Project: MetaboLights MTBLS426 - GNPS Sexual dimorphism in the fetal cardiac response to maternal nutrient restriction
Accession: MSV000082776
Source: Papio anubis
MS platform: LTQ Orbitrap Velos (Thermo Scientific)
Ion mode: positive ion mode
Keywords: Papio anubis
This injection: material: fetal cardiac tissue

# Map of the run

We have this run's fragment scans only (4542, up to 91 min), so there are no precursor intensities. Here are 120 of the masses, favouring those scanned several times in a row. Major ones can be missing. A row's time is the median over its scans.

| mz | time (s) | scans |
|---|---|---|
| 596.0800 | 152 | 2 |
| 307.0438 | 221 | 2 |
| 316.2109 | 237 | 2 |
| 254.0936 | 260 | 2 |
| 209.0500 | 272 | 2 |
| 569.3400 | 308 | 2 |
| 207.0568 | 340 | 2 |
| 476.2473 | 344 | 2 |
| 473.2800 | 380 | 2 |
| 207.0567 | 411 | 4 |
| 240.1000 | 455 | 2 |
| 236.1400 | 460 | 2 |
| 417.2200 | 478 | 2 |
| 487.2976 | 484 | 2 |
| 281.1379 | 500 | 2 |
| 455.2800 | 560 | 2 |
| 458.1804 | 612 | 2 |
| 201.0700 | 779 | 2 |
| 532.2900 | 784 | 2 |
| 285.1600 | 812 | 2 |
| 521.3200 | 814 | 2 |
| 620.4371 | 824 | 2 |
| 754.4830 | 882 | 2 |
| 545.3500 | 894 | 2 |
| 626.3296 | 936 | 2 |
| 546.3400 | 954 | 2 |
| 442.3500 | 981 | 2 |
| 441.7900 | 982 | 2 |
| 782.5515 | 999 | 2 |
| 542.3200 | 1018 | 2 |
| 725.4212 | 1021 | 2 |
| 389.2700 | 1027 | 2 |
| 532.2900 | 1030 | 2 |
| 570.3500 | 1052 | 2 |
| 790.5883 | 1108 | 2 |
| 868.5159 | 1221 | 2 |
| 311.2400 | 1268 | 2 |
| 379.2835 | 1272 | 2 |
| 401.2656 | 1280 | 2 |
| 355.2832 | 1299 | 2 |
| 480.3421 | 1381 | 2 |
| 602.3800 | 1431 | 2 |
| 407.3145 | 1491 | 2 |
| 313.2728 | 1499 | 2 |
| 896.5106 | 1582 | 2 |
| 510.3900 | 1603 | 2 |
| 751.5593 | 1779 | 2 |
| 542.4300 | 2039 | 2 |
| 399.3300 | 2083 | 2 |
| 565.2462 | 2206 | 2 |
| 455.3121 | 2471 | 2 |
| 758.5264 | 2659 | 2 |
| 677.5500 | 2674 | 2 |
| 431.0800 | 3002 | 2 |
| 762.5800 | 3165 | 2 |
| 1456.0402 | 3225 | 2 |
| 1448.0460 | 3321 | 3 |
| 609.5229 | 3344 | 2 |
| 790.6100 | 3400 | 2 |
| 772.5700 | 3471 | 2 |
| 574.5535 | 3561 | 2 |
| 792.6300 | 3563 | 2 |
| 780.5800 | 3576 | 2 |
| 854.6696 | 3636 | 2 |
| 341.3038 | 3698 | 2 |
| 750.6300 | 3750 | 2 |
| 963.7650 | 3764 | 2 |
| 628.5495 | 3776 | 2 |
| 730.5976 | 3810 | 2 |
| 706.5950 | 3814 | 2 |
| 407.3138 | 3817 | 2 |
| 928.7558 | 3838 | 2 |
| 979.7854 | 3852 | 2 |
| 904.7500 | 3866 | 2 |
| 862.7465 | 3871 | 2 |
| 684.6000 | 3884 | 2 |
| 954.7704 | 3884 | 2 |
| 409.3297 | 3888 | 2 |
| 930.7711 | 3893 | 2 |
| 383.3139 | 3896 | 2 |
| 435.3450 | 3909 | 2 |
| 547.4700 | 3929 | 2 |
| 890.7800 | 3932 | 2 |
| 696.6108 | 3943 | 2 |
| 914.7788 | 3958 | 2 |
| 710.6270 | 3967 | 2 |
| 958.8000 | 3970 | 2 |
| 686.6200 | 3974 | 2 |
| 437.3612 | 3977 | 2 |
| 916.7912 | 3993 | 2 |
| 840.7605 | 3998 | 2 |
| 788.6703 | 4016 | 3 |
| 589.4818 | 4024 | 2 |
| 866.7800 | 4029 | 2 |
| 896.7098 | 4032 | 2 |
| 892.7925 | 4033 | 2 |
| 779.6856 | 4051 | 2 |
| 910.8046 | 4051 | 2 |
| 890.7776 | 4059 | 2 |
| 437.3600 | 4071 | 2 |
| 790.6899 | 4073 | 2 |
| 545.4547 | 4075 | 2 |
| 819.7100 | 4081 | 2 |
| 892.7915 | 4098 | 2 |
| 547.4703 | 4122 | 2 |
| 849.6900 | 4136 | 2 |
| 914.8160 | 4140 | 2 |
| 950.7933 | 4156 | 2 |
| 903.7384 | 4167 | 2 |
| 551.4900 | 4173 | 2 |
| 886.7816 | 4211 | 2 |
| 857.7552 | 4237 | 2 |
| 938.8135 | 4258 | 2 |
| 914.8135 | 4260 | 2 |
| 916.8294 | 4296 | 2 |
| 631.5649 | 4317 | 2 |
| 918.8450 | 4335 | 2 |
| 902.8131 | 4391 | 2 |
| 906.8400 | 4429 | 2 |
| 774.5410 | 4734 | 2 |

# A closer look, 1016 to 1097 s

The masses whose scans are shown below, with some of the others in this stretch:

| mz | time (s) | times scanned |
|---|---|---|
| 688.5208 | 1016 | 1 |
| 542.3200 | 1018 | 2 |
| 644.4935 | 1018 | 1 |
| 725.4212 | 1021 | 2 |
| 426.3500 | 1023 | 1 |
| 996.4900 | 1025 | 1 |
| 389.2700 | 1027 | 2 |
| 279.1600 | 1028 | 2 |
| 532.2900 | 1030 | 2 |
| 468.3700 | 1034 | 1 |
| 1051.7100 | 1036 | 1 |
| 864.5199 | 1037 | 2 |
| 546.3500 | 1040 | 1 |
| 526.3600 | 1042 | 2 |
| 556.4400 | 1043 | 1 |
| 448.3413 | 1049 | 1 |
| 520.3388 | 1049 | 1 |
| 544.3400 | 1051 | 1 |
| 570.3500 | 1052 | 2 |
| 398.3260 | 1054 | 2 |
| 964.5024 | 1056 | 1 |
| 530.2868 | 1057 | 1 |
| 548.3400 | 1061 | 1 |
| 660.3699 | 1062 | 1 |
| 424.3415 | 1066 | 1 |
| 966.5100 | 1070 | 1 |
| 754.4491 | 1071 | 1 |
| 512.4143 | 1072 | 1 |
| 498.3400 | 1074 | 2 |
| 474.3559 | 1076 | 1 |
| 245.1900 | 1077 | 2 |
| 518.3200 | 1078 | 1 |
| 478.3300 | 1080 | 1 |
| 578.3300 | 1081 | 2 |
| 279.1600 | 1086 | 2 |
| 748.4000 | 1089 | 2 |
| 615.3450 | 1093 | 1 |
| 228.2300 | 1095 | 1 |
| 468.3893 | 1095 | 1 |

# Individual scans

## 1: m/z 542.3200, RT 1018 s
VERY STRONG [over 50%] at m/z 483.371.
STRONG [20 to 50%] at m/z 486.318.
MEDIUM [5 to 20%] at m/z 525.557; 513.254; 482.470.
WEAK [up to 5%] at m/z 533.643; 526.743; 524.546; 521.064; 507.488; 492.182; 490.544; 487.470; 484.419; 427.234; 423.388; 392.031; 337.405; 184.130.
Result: Ion formula C26H50NNaO7P+; adduct and structure open. A better scan would help confirm this. Some main peaks are unassigned, so the spectrum may be mixed.

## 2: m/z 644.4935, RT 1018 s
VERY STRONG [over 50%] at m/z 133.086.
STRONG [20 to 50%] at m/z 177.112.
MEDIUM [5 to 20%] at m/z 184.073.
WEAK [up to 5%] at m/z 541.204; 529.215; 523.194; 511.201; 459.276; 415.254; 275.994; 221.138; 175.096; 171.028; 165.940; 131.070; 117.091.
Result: [M+NH4]+ of C32H66O11; a weak lead is CCCCCCCCCCCCOCCOCCOCCOCCOCCOCCOCCOCCOCCOCCO or something close to it. Class: Organooxygen compounds.
Assigned peaks:
133.086 C6H13O3+
177.112 C8H17O4+

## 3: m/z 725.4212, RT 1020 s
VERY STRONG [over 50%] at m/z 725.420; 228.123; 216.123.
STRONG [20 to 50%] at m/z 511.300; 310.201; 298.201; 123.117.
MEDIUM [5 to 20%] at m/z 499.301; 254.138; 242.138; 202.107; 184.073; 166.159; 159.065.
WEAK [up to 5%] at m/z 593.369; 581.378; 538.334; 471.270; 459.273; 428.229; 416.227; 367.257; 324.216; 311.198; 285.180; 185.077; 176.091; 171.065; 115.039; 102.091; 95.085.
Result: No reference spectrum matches. Formula: undetermined. By mass alone: 166.159 C11H20N+, 123.117 C9H15+.

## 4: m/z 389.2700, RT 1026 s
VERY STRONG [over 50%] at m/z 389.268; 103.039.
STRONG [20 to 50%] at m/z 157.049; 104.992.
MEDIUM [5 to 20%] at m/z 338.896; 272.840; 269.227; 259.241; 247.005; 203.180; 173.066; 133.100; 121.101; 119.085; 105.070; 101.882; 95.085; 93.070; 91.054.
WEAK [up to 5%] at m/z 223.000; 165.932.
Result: Ion formula probably C24H37O4+.
Assigned peaks:
91.054 C7H7+
93.070 C7H9+
95.085 C7H11+
103.039 C4H7O3+
105.070 C8H9+
119.085 C9H11+
121.101 C9H13+
133.100 C10H13+
157.049 C7H9O4+
259.241 C19H31+
269.227 C20H29+
389.268 C24H37O4+ (precursor)

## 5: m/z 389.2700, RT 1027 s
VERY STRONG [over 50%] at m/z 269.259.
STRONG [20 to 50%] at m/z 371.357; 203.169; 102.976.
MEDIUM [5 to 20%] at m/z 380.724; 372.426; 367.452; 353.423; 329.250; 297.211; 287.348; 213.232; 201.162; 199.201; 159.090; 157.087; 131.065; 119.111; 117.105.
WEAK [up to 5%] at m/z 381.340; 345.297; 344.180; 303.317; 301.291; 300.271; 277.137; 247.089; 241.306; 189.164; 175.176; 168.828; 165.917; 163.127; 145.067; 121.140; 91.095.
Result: Ion formula probably C24H37O4+. A better scan would help confirm this. Some main peaks are unassigned, so the spectrum may be mixed.

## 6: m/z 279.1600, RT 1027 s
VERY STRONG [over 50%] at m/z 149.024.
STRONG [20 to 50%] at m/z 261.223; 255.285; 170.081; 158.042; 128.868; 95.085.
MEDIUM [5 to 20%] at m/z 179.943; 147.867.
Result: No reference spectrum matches. Formula: undetermined. By mass alone: 95.085 C7H11+.

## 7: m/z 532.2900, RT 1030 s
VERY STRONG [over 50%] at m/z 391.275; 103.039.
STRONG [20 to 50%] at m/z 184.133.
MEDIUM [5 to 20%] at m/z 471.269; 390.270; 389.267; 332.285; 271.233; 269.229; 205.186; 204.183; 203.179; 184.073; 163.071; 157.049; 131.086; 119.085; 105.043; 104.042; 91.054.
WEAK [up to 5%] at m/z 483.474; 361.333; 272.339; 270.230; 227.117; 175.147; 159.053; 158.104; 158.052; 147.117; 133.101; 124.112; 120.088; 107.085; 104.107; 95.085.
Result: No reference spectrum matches. Formula: undetermined. By mass alone: 131.086 C10H11+, 119.085 C9H11+, 103.039 C4H7O3+, 91.054 C7H7+.

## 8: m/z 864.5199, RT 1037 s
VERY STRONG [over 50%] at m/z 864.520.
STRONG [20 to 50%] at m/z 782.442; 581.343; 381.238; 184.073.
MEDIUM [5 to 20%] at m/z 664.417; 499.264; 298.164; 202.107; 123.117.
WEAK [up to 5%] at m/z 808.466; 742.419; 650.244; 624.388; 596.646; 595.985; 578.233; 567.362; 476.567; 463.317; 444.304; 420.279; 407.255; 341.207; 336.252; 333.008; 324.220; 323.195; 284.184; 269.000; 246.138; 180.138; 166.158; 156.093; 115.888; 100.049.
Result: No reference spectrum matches. Formula: undetermined. By mass alone: 166.158 C11H20N+, 123.117 C9H15+.

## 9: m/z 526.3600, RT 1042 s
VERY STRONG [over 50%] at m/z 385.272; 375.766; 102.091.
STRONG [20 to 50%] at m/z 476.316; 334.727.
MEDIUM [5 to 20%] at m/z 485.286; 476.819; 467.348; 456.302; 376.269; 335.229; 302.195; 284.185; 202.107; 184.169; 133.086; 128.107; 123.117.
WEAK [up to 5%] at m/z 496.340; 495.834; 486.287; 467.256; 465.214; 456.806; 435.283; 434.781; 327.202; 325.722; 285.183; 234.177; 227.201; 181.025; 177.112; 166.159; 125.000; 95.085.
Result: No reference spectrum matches. Formula: undetermined. By mass alone: 133.086 C6H13O3+, 128.107 C7H14NO+, 123.117 C9H15+.

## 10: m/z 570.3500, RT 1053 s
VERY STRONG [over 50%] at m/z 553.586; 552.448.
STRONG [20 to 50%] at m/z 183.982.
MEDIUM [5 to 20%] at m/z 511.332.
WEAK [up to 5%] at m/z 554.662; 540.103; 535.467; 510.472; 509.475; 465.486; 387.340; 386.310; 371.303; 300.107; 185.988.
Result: Ion formula C30H53NO7P+; adduct and structure open. A better scan would help confirm this. Some main peaks are unassigned, so the spectrum may be mixed.

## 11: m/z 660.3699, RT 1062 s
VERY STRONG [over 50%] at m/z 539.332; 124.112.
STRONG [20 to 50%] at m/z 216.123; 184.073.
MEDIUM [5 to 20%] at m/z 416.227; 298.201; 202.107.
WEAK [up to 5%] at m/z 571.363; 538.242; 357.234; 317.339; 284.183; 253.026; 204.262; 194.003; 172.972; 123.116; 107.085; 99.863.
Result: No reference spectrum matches. Tentative formulas, best first: C34H55NNaO10+ 0.40. By mass alone: 124.112 C8H14N+.

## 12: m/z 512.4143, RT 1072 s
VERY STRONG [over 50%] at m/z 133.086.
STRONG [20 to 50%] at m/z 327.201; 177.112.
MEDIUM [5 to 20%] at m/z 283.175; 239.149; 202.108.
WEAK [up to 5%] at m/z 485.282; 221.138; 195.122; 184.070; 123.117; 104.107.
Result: C26H58NO8+; most likely C26H54O8 as [M+NH4]+. No structure assigned. Class: Organooxygen compounds.
Candidates for C26H54O8 [M+NH4]+, with the chance of each:
38% Dodecylheptaglycol, CCCCCCCCCCCCOCCOCCOCCOCCOCCOCCOCCO
4% CCCCCCCCCCC(C)OCCOCCOCCOCCOCCOCCOCCO (in silico)
4% CCCCCCCC(CCCC)OCCOCCOCCOCCOCCOCCOCCO
54% other
Assigned peaks:
133.086 C6H13O3+
177.112 C8H17O4+
202.108 C9H16NO4+
239.149 C10H23O6+
283.175 C12H27O7+
327.201 C14H31O8+

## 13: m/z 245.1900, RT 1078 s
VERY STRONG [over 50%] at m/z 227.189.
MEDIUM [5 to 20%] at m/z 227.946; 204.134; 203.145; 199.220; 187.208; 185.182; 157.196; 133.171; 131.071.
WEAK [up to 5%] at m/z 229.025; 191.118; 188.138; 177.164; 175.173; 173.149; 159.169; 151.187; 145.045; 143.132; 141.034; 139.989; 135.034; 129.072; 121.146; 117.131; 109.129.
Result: Ion formula C17H25O+; adduct and structure open. A better scan would help confirm this. Some main peaks are unassigned, so the spectrum may be mixed.

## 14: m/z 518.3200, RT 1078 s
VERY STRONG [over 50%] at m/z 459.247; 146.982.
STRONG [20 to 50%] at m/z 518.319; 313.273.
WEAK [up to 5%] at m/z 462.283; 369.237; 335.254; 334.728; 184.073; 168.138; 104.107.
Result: Tentatively the lipid LPC 16:0 (C24H50NO7P, [M+Na]+).
Assigned peaks:
146.982 C2H5NaO4P+
313.273 C19H37O3+
459.247 C21H41NaO7P+
518.319 C24H50NNaO7P+ (precursor)

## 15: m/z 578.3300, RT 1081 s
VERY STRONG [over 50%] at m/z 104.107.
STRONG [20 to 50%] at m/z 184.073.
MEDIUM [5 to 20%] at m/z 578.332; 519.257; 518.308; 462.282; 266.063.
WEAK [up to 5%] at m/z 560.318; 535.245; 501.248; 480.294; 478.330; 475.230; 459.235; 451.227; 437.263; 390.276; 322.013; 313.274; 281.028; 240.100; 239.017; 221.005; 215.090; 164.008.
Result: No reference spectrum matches. Formula: undetermined. Neutral losses: C2H4O2 to 518.308. By mass alone: 104.107 C5H14NO+.

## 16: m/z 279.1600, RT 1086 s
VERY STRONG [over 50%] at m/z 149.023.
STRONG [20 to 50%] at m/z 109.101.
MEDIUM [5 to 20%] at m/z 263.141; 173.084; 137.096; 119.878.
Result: C16H23O4+; most likely C16H22O4 as [M+H]+. No structure assigned. Class: Benzene and substituted derivatives. A better scan would help confirm this.
Candidates for C16H22O4 [M+H]+, with the chance of each:
25% Dibutyl phthalate, CCCCOC(=O)c1ccccc1C(=O)OCCCC
3% Diisobutyl phthalate, CC(C)COC(=O)c1ccccc1C(=O)OCC(C)C
3% Octyl hydrogen phthalate, CCCCCCCCOC(=O)c1ccccc1C(=O)O
69% other
Assigned peaks:
109.101 C8H13+
137.096 C9H13O+
149.023 C8H5O3+

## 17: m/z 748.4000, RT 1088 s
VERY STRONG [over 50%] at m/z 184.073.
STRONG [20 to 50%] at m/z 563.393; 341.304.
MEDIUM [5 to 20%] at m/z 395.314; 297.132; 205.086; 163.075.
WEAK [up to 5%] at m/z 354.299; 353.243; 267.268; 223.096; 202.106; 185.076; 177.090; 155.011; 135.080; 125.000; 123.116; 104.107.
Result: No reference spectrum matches. Tentative formulas, best first: C41H59NNaO10+ 0.34.

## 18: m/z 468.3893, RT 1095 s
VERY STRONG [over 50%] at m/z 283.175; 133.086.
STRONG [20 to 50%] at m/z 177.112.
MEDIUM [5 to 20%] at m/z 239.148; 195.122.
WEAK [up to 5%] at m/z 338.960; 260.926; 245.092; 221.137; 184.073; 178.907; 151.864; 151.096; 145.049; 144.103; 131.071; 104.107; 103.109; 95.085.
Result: C24H54NO7+; most likely C24H50O7 as [M+NH4]+. No structure assigned. Class: Organooxygen compounds.
Assigned peaks:
145.049 C6H9O4+
195.122 C8H19O5+
239.148 C10H23O6+
283.175 C12H27O7+

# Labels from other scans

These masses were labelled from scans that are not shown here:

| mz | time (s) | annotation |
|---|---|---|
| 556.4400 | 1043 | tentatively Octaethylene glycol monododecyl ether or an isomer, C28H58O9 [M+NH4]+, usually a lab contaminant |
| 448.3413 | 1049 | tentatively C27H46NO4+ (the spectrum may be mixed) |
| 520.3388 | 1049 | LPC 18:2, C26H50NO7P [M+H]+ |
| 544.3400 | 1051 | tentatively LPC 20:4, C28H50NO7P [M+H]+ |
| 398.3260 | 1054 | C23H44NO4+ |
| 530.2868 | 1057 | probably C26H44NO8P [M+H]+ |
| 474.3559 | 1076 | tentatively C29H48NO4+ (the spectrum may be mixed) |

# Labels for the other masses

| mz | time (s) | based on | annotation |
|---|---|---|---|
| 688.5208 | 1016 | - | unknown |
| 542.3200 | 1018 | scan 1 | probably C26H50NNaO7P+ (the spectrum may be mixed) |
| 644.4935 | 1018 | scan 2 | tentatively CCCCCCCCCCCCOCCOCCOCCOCCOCCOCCOCCOCCOCCOCCO or an isomer, C32H66O11 [M+NH4]+, usually a lab contaminant |
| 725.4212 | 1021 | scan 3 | unknown |
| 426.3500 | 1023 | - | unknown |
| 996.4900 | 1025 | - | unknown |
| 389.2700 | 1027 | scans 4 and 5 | tentatively C24H37O4+ |
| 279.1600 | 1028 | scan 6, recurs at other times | unknown (perhaps background, or a peak's tail) |
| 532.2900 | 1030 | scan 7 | unknown |
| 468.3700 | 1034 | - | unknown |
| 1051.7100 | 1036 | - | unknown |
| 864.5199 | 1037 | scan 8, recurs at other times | unknown (perhaps background, or a peak's tail) |
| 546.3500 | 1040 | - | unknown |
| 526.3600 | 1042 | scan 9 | unknown |
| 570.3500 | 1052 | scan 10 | probably C30H53NO7P+ (the spectrum may be mixed) |
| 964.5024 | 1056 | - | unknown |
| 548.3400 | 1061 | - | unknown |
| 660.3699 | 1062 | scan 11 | unknown |
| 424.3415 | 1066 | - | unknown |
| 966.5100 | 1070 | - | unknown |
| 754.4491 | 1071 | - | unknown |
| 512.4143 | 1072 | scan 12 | probably C26H54O8 [M+NH4]+ |
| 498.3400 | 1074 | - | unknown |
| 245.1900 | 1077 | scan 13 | probably C17H25O+ (the spectrum may be mixed) |
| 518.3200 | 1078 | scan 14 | tentatively LPC 16:0, C24H50NO7P [M+Na]+ |
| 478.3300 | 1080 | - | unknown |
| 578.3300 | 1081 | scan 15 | unknown |
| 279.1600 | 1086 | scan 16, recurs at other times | probably C16H22O4 [M+H]+ (perhaps background, or a peak's tail) |
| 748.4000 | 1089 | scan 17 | unknown |
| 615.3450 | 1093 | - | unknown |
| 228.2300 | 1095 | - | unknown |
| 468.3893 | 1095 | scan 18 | probably C24H50O7 [M+NH4]+ |